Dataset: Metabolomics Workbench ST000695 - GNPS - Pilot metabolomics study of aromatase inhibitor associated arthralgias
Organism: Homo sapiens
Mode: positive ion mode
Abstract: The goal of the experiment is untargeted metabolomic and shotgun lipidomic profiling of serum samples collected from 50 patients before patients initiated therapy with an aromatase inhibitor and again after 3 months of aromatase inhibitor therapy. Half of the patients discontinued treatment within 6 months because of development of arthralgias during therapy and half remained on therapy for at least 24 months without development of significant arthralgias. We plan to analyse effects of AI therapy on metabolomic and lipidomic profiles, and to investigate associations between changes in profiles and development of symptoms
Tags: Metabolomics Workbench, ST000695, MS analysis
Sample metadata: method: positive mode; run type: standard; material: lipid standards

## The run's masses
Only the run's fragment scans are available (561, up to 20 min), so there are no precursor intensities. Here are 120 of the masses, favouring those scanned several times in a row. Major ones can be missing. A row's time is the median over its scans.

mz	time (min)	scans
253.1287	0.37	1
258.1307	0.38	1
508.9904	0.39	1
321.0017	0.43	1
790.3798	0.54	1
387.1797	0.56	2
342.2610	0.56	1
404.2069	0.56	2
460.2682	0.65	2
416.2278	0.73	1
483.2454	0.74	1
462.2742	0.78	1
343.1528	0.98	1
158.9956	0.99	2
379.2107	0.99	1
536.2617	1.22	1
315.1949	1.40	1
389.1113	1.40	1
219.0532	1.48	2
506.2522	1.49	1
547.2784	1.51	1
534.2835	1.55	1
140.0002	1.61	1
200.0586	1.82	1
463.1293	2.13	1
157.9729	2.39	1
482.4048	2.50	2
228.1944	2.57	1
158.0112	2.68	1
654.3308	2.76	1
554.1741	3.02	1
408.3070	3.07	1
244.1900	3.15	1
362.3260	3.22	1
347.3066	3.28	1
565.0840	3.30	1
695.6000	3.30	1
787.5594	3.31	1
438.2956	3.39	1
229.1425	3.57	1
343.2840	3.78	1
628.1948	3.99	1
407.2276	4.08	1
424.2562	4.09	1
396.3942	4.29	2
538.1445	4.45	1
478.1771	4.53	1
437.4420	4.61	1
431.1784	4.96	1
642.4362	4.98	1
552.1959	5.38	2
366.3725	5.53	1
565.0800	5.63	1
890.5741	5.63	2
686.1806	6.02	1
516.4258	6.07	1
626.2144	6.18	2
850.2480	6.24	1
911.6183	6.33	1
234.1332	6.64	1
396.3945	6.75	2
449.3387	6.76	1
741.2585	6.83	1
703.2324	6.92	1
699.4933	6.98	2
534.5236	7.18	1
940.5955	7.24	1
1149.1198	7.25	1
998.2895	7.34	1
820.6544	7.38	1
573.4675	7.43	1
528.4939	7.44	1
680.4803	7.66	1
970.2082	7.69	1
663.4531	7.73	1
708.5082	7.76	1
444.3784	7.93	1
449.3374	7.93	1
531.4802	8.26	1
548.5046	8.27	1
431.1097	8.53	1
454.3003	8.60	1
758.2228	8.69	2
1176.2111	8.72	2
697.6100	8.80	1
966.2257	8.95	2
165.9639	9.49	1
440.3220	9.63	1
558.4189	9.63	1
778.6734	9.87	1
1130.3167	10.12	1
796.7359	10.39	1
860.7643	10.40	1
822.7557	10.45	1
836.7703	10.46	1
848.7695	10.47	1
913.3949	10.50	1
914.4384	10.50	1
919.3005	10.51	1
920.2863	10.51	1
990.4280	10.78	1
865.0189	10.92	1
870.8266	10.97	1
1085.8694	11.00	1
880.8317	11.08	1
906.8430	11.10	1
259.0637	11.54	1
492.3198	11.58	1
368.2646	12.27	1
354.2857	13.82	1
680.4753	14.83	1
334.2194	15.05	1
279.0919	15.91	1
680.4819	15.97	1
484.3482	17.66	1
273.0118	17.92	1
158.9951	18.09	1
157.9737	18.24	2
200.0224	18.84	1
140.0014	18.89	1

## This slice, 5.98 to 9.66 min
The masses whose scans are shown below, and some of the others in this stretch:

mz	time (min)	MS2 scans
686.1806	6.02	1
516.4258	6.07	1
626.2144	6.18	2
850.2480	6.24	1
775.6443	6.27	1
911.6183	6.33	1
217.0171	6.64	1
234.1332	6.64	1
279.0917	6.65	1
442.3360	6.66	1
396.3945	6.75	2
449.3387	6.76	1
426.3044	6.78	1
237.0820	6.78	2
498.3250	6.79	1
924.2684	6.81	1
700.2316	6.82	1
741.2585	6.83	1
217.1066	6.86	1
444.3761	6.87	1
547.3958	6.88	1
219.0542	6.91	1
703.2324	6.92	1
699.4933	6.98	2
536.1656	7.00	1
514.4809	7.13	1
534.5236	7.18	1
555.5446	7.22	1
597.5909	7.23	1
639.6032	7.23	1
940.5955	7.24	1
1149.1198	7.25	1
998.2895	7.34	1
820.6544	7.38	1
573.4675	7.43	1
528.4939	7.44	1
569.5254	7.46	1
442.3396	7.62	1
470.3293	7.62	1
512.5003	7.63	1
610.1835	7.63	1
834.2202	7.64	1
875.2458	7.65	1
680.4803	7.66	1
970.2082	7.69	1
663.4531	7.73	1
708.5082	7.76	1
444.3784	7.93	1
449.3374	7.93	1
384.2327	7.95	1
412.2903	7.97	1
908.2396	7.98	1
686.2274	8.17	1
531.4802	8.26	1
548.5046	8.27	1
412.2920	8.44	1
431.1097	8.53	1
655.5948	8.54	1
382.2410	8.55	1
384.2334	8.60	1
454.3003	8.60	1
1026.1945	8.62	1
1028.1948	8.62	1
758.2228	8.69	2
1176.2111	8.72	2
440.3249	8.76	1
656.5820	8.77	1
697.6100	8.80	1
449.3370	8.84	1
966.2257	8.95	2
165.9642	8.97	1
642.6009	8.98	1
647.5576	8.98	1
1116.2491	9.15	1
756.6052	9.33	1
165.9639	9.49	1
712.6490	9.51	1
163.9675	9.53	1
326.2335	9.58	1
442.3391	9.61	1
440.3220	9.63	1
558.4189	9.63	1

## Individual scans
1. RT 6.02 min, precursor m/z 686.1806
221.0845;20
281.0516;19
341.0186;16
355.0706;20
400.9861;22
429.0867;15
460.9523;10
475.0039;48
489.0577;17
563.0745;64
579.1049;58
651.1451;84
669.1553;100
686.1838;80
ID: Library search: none. No formula scored well. Neutral losses: NH3 to 669.1553, H2O + NH3 to 651.1451.

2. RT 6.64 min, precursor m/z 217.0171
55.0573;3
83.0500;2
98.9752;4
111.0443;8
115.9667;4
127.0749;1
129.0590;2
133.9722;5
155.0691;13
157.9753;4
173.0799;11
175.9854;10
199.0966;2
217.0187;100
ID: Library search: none. No formula scored well.

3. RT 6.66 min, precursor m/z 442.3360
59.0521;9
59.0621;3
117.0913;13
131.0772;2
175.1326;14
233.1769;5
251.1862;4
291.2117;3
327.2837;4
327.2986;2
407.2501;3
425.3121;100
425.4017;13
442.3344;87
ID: [M+NH4]+ of C21H44O8; probably PPG (7), CC(O)COC(C)COC(C)COC(C)COC(C)COC(C)COC(C)CO or a near isomer. Confidence 0.76.
Candidates for C21H44O8 [M+NH4]+, with the chance of each:
  PPG (7), CC(O)COC(C)COC(C)COC(C)COC(C)COC(C)COC(C)CO: 0.20
  CC(O)COCC(C)OCC(C)OCC(C)OCC(C)OCC(C)OCC(C)O: 0.07
  OCCCOCCCOCCCOCCCOCCCOCCCOCCCO: 0.06
  not listed: 0.67

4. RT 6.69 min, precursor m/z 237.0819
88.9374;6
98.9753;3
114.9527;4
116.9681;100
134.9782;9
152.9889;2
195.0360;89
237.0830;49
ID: Reads as inorganic or metal-containing ion. Confidence 0.93.

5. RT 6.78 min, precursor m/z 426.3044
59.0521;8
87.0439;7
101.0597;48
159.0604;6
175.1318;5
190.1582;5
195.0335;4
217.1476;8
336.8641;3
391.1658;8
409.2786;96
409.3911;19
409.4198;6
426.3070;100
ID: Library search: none. Candidate ion formulas, none certain: C24H44NO3S+, score 0.20. Neutral losses: NH3 to 409.2786. By mass alone: 87.0439 C4H7O2+.

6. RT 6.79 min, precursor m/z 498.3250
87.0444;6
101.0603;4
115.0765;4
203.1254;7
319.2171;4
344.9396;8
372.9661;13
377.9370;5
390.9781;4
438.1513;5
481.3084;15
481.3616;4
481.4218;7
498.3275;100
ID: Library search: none. No formula scored well. By mass alone: 115.0765 C6H11O2+, 87.0444 C4H7O2+.

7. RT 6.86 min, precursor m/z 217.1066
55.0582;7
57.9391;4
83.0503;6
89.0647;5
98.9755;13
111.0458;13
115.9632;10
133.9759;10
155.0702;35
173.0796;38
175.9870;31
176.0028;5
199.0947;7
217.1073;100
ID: [M+H]+ of C10H16O5; probably Lactone G (AA-DEG), O=C1CCCCC(=O)OCCOCCO1 or a near isomer.

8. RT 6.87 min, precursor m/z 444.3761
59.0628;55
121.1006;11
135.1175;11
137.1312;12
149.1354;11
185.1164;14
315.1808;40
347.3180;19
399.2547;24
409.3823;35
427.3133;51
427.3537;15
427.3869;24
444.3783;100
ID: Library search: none. No formula scored well. By mass alone: 135.1175 C10H15+.

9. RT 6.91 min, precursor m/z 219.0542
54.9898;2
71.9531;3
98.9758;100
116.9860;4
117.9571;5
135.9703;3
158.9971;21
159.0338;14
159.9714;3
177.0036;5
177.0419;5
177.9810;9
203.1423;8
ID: Reads as metal adduct ion. Confidence 0.60.

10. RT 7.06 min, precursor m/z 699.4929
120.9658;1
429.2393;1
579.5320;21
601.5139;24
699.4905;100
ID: Likely formula C37H73O8P ([M+Na]+, ion C37H73NaO8P+). Confidence 0.80.

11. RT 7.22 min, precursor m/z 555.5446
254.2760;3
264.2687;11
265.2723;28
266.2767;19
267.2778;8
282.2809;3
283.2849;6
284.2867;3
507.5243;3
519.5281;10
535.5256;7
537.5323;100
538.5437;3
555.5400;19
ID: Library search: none. Candidate ion formulas, none certain: C34H71N2O3+, score 0.90. Top candidate: [M+H]+ of C34H70N2O3. Neutral losses: H2O to 537.5323, 2 H2O to 519.5281.

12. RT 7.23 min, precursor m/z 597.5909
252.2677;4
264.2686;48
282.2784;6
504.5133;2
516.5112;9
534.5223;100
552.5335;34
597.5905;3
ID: Probably Cer 37:1;O2, C37H73NO3, as [M+NH4]+. Confidence 0.81.

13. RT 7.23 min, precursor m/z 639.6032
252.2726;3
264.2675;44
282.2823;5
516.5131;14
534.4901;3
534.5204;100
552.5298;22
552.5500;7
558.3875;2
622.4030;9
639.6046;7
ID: Likely formula C39H78N2O4 ([M+H]+, ion C39H79N2O4+). Confidence 0.77. Likely class: Sphingolipids.

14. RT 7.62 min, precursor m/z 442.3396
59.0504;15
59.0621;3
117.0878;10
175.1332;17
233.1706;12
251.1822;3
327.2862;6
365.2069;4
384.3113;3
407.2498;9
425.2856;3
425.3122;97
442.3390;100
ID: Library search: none. No formula scored well. Neutral losses: NH3 to 425.3122. By mass alone: 59.0504 C3H7O+.

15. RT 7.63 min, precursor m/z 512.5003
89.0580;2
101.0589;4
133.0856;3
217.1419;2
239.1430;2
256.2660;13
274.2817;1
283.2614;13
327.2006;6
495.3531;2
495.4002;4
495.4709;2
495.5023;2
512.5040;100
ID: Tentative composition C32H66NO3+. Confidence 0.87.

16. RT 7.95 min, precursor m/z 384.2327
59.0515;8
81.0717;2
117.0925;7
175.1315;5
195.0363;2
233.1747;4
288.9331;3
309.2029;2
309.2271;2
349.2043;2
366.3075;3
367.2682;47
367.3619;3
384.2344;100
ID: Tentative composition C18H35NNaO6+. This ion alone may not settle the call.

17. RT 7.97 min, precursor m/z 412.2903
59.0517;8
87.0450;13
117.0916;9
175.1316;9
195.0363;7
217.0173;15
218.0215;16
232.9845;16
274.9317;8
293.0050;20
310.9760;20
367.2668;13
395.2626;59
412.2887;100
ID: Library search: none. No formula scored well. Neutral losses: NH3 to 395.2626. By mass alone: 87.0450 C4H7O2+.

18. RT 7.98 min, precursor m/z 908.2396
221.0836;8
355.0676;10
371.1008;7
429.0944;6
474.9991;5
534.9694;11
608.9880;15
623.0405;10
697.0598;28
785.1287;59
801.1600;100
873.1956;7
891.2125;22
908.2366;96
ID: Reads as siloxane background ion. A better scan would help confirm this. Confidence 0.93.

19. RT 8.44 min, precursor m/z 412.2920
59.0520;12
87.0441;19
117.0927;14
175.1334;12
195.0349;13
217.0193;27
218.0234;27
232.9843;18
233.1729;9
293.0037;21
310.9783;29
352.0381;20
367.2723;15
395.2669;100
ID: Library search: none. No formula scored well. Neutral losses: NH3 to 395.2669, CH3NO to 367.2723. By mass alone: 87.0441 C4H7O2+.

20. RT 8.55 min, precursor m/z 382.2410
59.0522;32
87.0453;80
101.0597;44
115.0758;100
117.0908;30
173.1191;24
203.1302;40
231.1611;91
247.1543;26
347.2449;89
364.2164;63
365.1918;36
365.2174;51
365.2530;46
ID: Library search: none. Candidate ion formulas, none certain: C21H36NO3S+, score 0.71. Top candidate: [M+H]+ of C21H35NO3S. Neutral losses: NH3 to 365.2174. By mass alone: 87.0453 C4H7O2+.

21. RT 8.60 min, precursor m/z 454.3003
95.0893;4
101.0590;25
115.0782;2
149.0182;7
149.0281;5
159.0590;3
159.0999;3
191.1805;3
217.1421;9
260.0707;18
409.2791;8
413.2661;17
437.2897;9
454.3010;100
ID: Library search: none. No formula scored well. Neutral losses: CH3NO to 409.2791.

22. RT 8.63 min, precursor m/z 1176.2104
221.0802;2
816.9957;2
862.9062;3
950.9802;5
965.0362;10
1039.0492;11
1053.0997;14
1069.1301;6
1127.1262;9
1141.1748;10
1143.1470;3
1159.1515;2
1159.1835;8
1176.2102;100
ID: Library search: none. No formula scored well. Neutral losses: NH3 to 1159.1835, H2O + NH3 to 1141.1748.

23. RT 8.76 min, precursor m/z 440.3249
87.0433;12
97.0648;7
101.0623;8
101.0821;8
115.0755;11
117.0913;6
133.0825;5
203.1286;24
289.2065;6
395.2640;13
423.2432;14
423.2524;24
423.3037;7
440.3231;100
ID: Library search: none. No formula scored well. By mass alone: 87.0433 C4H7O2+.

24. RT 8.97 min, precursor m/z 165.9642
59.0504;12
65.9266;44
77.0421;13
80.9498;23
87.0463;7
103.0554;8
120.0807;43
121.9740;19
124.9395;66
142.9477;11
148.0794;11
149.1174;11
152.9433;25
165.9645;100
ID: Reads as inorganic or metal-containing ion. Confidence 0.80.

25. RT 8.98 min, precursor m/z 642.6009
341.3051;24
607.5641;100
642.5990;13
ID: [M+NH4]+ of DG 18:0_18:0, C39H76O5 (rule-based lipid annotation). Branching and the place of the chain on the backbone are not determined.

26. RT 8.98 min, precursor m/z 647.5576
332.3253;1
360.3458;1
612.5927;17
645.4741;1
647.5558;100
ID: Elutes with scan 25, and the two masses fit one molecule, C39H76O5, as [M+NH4]+ there and [M+Na]+ here. So this ion is probably C39H76NaO5+.

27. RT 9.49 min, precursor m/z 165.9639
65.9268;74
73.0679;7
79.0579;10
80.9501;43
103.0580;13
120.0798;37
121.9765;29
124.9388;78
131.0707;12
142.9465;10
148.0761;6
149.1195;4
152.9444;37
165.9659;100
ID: Reads as inorganic or metal-containing ion. Confidence 0.80.

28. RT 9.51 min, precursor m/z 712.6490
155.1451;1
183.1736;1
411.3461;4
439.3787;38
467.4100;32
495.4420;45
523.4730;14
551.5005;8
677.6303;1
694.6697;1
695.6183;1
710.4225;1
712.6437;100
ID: Tentative composition C43H86NO6+.

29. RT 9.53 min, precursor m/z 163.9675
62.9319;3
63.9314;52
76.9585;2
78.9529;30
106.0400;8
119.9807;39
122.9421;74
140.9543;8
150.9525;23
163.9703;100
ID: Reads as inorganic or metal-containing ion. Confidence 0.80.

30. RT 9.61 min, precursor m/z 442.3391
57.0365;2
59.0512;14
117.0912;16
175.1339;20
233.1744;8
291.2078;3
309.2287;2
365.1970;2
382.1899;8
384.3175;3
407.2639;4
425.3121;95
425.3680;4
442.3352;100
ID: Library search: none. No formula scored well. Neutral losses: NH3 to 425.3121.

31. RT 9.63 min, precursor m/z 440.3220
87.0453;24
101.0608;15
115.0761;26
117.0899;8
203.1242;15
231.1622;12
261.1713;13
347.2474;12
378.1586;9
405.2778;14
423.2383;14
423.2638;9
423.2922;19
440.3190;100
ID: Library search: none. No formula scored well. By mass alone: 101.0608 C5H9O2+, 87.0453 C4H7O2+.

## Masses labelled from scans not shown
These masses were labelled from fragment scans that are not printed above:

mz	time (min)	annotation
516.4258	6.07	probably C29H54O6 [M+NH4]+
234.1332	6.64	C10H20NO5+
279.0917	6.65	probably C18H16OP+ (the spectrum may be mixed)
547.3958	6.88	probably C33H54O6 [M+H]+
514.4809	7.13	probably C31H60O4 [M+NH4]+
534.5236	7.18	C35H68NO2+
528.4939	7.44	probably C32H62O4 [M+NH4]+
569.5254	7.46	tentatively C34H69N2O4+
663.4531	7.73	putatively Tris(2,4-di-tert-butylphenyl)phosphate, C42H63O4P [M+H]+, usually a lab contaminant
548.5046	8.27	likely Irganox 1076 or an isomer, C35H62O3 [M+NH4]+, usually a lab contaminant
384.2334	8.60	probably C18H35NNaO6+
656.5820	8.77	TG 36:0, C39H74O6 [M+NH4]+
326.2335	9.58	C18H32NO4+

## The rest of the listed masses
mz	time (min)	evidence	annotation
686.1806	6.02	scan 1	unknown
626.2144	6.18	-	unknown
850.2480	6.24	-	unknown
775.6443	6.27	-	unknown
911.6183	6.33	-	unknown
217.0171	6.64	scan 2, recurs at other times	unknown (perhaps background, or a peak's tail)
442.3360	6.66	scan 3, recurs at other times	likely PPG (7) or an isomer, C21H44O8 [M+NH4]+, usually a lab contaminant (perhaps background, or a peak's tail)
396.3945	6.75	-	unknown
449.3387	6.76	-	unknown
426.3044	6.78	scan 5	unknown
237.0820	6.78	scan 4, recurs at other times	probably an inorganic or metal-containing ion (perhaps background, or a peak's tail)
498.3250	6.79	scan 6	unknown
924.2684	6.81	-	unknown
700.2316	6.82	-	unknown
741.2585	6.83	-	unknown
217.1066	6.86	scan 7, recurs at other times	likely Lactone G (AA-DEG) or an isomer, C10H16O5 [M+H]+, usually a lab contaminant (perhaps background, or a peak's tail)
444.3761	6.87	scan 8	unknown
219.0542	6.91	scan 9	probably a metal adduct ion
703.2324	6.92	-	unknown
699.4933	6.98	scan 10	probably C37H73O8P [M+Na]+
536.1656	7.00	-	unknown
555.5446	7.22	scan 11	unknown
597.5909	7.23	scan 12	likely Cer 37:1;O2, C37H73NO3 [M+NH4]+
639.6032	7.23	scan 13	probably C39H78N2O4 [M+H]+
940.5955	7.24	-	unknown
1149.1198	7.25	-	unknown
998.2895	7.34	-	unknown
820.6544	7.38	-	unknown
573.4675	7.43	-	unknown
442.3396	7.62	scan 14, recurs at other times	unknown (perhaps background, or a peak's tail)
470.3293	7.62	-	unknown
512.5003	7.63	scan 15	tentatively C32H66NO3+
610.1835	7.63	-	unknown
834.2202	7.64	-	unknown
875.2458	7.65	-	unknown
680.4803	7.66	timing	probably [M+NH4]+ of the molecule that gives 663.4531 (putatively Tris(2,4-di-tert-butylphenyl)phosphate), usually a lab contaminant
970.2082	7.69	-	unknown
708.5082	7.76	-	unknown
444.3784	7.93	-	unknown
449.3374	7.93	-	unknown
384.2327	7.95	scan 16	tentatively C18H35NNaO6+
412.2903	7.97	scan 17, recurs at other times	unknown (perhaps background, or a peak's tail)
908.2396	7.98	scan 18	probably a siloxane background ion
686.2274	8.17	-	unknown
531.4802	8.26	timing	probably [M+H]+ of the molecule that gives 548.5046 (likely Irganox 1076 or an isomer), usually a lab contaminant
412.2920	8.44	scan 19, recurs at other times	unknown (perhaps background, or a peak's tail)
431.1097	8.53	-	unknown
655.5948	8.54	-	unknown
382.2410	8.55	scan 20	unknown
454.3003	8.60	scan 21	unknown
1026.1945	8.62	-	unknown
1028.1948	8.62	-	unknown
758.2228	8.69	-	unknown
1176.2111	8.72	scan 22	unknown
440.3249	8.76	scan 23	unknown
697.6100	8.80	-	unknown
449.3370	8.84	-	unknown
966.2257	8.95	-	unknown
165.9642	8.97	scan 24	probably an inorganic or metal-containing ion
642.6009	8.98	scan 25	DG 18:0_18:0, C39H76O5 [M+NH4]+
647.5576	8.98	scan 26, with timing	probably [M+Na]+ of the molecule that gives 642.6009 (DG 18:0_18:0)
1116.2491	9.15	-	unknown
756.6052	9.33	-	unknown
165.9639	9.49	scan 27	probably an inorganic or metal-containing ion
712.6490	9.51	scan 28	tentatively C43H86NO6+
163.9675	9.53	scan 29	probably an inorganic or metal-containing ion
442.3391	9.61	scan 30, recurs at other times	unknown (perhaps background, or a peak's tail)
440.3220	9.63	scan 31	unknown
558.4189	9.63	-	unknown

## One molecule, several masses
- At 7.73 min, 2 masses probably come from one molecule, putatively Tris(2,4-di-tert-butylphenyl)phosphate (C42H63O4P), usually a lab contaminant: 663.4531 [M+H]+ and 680.4803 [M+NH4]+.
- At 8.27 min, 2 masses probably come from one molecule, likely Irganox 1076 or an isomer (C35H62O3), usually a lab contaminant: 548.5046 [M+NH4]+ and 531.4802 [M+H]+.
- At 8.98 min, 2 masses probably come from one molecule, DG 18:0_18:0 (C39H76O5): 642.6009 [M+NH4]+ and 647.5576 [M+Na]+.